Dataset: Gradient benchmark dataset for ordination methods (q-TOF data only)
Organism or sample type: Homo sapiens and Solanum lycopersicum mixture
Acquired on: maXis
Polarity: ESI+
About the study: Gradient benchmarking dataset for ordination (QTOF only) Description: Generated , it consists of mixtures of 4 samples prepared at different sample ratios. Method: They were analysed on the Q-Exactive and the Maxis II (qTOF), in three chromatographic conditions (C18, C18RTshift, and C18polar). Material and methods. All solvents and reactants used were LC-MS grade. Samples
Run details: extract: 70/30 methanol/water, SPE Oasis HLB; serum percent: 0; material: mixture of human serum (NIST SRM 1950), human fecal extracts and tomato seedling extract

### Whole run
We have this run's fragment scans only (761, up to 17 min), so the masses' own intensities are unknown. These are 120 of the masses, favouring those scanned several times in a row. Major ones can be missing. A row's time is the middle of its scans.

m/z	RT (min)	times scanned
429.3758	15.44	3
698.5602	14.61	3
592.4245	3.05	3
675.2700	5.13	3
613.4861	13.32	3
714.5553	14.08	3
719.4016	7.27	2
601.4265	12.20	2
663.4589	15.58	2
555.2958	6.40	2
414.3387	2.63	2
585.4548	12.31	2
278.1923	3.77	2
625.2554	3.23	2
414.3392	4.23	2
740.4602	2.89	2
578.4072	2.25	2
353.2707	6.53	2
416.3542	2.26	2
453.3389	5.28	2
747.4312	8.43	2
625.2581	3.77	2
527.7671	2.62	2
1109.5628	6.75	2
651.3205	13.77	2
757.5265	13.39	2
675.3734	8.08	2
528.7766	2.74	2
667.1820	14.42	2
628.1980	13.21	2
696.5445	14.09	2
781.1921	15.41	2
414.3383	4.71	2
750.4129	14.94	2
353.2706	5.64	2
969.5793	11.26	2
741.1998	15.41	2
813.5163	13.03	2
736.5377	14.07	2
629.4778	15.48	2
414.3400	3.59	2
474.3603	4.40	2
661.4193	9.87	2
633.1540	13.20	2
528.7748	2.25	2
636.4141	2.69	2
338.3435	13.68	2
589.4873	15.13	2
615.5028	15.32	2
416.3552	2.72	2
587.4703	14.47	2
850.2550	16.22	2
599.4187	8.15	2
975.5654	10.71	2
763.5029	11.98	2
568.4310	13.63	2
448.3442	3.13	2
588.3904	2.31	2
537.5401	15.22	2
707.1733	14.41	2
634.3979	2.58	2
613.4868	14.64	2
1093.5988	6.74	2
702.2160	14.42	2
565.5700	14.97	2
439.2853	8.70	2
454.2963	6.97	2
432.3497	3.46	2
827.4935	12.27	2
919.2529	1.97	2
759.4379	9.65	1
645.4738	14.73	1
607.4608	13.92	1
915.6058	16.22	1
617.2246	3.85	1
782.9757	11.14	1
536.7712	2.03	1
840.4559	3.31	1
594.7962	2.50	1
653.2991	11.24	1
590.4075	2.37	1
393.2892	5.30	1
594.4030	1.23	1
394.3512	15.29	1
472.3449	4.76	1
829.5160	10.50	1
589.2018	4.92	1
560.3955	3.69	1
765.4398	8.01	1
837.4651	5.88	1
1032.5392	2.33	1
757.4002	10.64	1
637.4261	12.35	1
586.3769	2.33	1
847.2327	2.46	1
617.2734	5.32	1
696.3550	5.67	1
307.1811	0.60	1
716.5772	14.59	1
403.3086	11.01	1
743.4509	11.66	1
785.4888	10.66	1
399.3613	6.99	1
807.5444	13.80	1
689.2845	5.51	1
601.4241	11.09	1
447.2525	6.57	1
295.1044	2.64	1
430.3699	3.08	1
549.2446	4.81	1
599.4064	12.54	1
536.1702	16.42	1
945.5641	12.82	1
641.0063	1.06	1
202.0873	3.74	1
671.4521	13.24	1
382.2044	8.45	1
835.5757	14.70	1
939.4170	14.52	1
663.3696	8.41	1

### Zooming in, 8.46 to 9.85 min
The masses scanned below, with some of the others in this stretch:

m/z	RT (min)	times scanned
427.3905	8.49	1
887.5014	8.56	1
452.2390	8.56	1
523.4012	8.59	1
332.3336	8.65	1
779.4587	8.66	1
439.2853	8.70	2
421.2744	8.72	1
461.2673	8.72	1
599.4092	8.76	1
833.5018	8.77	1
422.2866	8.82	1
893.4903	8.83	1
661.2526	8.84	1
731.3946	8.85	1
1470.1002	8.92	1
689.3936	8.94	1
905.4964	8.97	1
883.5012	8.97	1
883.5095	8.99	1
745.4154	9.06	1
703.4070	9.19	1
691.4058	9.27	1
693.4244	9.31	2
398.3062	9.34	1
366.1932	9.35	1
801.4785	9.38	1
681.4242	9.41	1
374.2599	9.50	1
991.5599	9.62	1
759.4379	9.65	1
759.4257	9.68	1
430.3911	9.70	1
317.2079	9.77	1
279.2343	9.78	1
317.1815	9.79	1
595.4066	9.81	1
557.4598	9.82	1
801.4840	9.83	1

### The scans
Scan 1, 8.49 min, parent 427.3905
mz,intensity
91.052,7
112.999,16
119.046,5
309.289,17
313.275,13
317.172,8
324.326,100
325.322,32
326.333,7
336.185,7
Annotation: Tentatively carboxymethyl-dimethyl-[3-(octadecanoylamino)propyl]azanium, CCCCCCCCCCCCCCCCCC(=O)NCCC[N+](C)(C)CC(=O)[O-] or a related isomer (C25H50N2O3, [M+H]+). A better scan would help confirm this. Estimated probability 0.56.
Fragment ions: 309.289 C19H37N2O+ | 313.275 C22H35N+• | 324.326 C21H42NO+ | 325.322 C20H41N2O+

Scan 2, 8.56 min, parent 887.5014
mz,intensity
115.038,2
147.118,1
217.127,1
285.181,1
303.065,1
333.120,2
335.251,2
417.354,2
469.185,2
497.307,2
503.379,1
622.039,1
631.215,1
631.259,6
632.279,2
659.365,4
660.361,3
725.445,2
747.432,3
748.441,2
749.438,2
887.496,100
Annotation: Mass differences fit C6H10O5 to 725.445. Fragments with one fitting formula: 115.038 C5H7O3+.

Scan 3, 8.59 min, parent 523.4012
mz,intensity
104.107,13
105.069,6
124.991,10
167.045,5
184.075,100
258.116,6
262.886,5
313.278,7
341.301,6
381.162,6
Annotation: Fragments with one fitting formula: 105.069 C8H9+, 104.107 C5H14NO+.

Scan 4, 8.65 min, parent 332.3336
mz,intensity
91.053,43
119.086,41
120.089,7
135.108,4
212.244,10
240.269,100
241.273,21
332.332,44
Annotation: Ion formula C23H42N+; adduct and structure open. A better scan would help confirm this. Estimated probability 0.90.
Fragment ions: 91.053 C7H7+ | 240.269 C16H34N+ | 332.332 C23H42N+ precursor

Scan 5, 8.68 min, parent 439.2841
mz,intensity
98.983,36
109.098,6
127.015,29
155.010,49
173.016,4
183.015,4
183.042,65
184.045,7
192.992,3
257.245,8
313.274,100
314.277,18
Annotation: Tentatively CCCCCCCCCCCCCCCC(=O)OCC(O)COP(=O)(O)OCC or a related isomer (C21H43O7P, [M+H]+). A better scan would help confirm this. Estimated probability 0.59.
Fragment ions: 127.015 C2H8O4P+ | 155.010 C3H8O5P+ | 183.042 C5H12O5P+ | 257.245 C16H33O2+ | 313.274 C19H37O3+

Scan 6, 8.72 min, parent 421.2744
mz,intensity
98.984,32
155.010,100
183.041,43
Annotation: Elutes with scan 5, and together they fit one molecule, C21H43O7P, as [M+H]+ there and [M+H-H2O]+ here. So this ion is probably C21H42O6P+.
Structure candidates for C21H41O6P [M+H]+, most likely first: CPA(18:0/0:0), CCCCCCCCCCCCCCCCCC(=O)OCC1COP(=O)(O)O1, p=0.22 | CCCCCCCC=CCCCCCCCCC1OCC(COP(=O)(O)O)O1, p=0.06 | CCCCCCCCC=CCCCCCCCC1OCC(COP(=O)(O)O)O1, p=0.05 | CCCCCCCCCCCCCCCC(=O)OC=CCOP(=O)(O)OCC, p=0.03 | not listed, p=0.64
Fragment ions: 98.984 H4O4P+ | 155.010 C3H8O5P+ | 183.041 C5H12O5P+

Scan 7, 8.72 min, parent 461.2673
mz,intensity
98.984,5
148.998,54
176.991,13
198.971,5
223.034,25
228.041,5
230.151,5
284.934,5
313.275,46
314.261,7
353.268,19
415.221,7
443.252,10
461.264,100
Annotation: Appears at about the same time as scan 5, and the two masses fit one molecule, C21H43O7P, as [M+H]+ there and [M+Na]+ here. Tentatively CCCCCCCCCCCCCCCC(=O)OCC(O)COP(=O)(O)OCC or a related isomer (C21H43O7P, [M+Na]+). Estimated probability 0.51. Likely class: Glycerophospholipids.
Structure candidates for C21H43O7P [M+Na]+, most likely first: CCCCCCCCCCCCCCCC(=O)OCC(O)COP(=O)(O)OCC, p=0.32 | CCCCCCCCCCCCCCCC(=O)OCC(O)COP(=O)(OC)OC, p=0.24 | not listed, p=0.44
Fragment ions: 148.998 C2H7NaO4P+ | 176.991 C3H7NaO5P+ | 223.034 C5H13NaO6P+ | 353.268 C21H37O4+ | 415.221 C19H37NaO6P+ | 443.252 C21H41NaO6P+ | 461.264 C21H43NaO7P+ precursor

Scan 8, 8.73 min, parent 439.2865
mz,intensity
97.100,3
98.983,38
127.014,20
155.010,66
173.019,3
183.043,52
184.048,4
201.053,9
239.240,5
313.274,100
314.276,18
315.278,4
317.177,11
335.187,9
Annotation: Tentatively CCCCCCCCCCCCCCCC(=O)OCC(O)COP(=O)(O)OCC or a related isomer (C21H43O7P, [M+H]+). Estimated probability 0.53. Likely class: Glycerophospholipids.
Structure candidates for C21H43O7P [M+H]+, most likely first: CCCCCCCCCCCCCCCC(=O)OCC(O)COP(=O)(O)OCC, p=0.40 | CCCCCCCCCCCCCCCC(=O)OCC(O)COP(=O)(OC)OC, p=0.07 | not listed, p=0.53
Fragment ions: 127.014 C2H8O4P+ | 155.010 C3H8O5P+ | 313.274 C19H37O3+

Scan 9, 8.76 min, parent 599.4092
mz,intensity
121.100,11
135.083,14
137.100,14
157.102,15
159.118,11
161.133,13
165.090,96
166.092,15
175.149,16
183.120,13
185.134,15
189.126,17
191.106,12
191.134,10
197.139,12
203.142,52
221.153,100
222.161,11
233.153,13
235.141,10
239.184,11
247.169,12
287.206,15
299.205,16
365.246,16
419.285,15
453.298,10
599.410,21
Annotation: Ion formula probably C40H55O4+. Estimated probability 0.76.
Fragment ions: 121.100 C9H13+ | 157.102 C12H13+ | 165.090 C10H13O2+ | 189.126 C13H17O+ | 191.106 C12H15O2+ | 203.142 C14H19O+ | 221.153 C14H21O2+ | 222.161 C14H22O2+• | 233.153 C15H21O2+ | 247.169 C16H23O2+ | 365.246 C25H33O2+ | 453.298 C29H41O4+ | 599.410 C40H55O4+ precursor

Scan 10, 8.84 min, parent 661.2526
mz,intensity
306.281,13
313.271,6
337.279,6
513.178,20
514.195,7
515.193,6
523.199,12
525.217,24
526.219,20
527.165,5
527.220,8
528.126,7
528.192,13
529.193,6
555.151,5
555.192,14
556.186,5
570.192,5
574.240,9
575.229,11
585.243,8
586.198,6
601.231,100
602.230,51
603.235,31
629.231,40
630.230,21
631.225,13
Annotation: No annotation.

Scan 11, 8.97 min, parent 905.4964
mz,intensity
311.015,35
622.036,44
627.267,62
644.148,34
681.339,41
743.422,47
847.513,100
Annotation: Ion formula probably C46H74NaO16+. A better scan would help confirm this.

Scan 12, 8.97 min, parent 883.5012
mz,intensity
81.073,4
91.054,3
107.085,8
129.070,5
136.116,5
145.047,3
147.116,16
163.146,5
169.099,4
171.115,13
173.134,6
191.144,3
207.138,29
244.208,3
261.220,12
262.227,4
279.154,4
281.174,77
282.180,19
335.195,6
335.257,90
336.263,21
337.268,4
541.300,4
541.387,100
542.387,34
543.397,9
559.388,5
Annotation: Fragments with one fitting formula: 147.116 C11H15+, 107.085 C8H11+.

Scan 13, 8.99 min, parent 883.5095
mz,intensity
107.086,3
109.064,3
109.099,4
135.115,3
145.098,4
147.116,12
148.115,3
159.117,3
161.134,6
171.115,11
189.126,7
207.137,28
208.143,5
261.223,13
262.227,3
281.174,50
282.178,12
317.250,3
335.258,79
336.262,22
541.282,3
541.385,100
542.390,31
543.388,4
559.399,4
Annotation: Ion C46H75O16+, likely [M+H]+ of C46H74O16; structure open. Estimated probability 0.83.
Fragment ions: 147.116 C11H15+ | 189.126 C13H17O+ | 207.137 C13H19O2+ | 281.174 C16H25O4+ | 335.258 C21H35O3+ | 541.385 C34H53O5+ | 559.399 C34H55O6+

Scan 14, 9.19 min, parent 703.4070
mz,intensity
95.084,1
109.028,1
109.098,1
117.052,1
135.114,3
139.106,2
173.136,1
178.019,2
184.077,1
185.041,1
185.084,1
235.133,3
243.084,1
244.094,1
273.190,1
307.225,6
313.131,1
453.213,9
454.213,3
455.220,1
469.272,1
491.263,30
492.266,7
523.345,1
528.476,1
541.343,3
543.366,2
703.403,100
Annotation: Ion formula probably C37H60NaO11+. Estimated probability 0.55.
Fragment ions: 185.041 C6H10NaO5+ | 235.133 C14H19O3+ | 243.084 C9H16NaO6+ | 453.213 C23H33O9+ | 523.345 C26H51O10+ | 703.403 C37H60NaO11+ precursor

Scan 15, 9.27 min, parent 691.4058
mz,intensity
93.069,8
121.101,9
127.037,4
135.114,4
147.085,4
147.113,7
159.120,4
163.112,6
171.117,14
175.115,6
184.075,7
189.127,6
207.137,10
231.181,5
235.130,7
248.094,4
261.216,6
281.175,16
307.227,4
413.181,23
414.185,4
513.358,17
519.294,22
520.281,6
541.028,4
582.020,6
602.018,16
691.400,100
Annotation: Fragments with one fitting formula: 171.117 C13H15+, 121.101 C9H13+, 93.069 C7H9+.

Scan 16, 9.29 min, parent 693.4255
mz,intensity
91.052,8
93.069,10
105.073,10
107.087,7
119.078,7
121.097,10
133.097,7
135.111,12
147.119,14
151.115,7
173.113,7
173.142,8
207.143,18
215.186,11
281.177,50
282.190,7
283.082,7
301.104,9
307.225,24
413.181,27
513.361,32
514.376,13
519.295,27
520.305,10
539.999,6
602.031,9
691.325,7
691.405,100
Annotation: Ion formula probably C38H61O11+.

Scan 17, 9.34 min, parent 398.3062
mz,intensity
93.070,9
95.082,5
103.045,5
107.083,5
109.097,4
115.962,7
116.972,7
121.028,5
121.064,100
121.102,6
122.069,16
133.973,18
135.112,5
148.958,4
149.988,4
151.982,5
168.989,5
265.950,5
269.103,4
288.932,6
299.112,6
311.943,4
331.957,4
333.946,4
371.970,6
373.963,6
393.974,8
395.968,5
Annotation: Ion formula probably C26H40NO2+. Estimated probability 0.61.
Fragment ions: 93.070 C7H9+ | 121.028 C7H5O2+ | 121.064 C8H9O+

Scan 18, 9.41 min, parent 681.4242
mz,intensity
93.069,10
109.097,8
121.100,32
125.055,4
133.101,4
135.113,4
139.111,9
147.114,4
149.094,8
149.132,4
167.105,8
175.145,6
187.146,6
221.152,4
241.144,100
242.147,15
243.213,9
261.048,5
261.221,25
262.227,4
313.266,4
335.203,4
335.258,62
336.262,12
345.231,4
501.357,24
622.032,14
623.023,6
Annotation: Mass differences fit C6H12O6 to 501.357. Fragments with one fitting formula: 93.069 C7H9+.

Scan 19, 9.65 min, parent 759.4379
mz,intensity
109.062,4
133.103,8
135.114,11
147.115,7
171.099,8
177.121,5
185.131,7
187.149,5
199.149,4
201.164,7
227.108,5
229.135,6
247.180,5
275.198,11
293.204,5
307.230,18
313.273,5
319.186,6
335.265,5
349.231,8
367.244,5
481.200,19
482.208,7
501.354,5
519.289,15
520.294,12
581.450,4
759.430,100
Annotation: No confident match or formula.

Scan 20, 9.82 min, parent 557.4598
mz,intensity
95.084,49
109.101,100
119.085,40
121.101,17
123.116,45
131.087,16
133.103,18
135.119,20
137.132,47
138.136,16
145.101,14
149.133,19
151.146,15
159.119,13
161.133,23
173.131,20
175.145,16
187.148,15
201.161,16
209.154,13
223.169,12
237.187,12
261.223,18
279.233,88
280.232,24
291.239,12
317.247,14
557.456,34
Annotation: Ion formula C36H61O4+; adduct and structure open. Estimated probability 1.00. Likely class: Fatty Acyls.
Fragment ions: 109.101 C8H13+ | 119.085 C9H11+ | 121.101 C9H13+ | 123.116 C9H15+ | 137.132 C10H17+ | 145.101 C11H13+ | 161.133 C12H17+ | 173.131 C13H17+ | 187.148 C14H19+ | 223.169 C14H23O2+ | 279.233 C18H31O2+ | 317.247 C21H33O2+ | 557.456 C36H61O4+ precursor

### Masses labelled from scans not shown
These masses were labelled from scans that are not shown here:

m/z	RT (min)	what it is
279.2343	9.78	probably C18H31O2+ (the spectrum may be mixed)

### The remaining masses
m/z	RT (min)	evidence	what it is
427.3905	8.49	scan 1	tentatively carboxymethyl-dimethyl-[3-(octadecanoylamino)propyl]azanium or an isomer, C25H50N2O3 [M+H]+, usually a lab contaminant
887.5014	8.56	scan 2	unassigned
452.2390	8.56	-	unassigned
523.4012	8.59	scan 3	unassigned
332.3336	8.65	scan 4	probably C23H42N+
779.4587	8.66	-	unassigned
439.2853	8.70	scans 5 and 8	tentatively CCCCCCCCCCCCCCCC(=O)OCC(O)COP(=O)(O)OCC or an isomer, C21H43O7P [M+H]+
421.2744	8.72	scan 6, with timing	probably [M+H-H2O]+ of the molecule that gives 439.2853 (tentatively CCCCCCCCCCCCCCCC(=O)OCC(O)COP(=O)(O)OCC or an isomer)
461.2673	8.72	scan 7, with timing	probably [M+Na]+ of the molecule that gives 439.2853 (tentatively CCCCCCCCCCCCCCCC(=O)OCC(O)COP(=O)(O)OCC or an isomer)
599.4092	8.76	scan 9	tentatively C40H55O4+
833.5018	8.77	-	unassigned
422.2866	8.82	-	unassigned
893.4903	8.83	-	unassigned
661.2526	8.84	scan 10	unassigned
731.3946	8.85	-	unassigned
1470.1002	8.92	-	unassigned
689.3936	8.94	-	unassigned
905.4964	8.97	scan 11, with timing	probably [M+Na]+ of the molecule that gives 883.5095 (C46H74O16)
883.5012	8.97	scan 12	unassigned
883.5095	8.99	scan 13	probably C46H74O16 [M+H]+
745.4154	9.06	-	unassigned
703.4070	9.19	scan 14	tentatively C37H60NaO11+
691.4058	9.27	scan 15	unassigned
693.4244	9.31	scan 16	tentatively C38H61O11+
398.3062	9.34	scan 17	tentatively C26H40NO2+
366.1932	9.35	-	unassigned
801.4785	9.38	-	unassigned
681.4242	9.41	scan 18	unassigned
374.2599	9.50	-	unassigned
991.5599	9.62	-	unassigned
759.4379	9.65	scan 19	unassigned
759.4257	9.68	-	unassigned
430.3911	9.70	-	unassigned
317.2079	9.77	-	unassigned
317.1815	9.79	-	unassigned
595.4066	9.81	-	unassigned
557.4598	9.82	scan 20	C36H61O4+
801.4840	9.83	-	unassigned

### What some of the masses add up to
- At 8.70 min, 3 masses probably come from one molecule, tentatively CCCCCCCCCCCCCCCC(=O)OCC(O)COP(=O)(O)OCC or an isomer (C21H43O7P): 439.2853 [M+H]+, 461.2673 [M+Na]+ and 421.2744 [M+H-H2O]+.
- At 8.99 min, 2 masses probably come from one molecule, C46H74O16: 883.5095 [M+H]+ and 905.4964 [M+Na]+.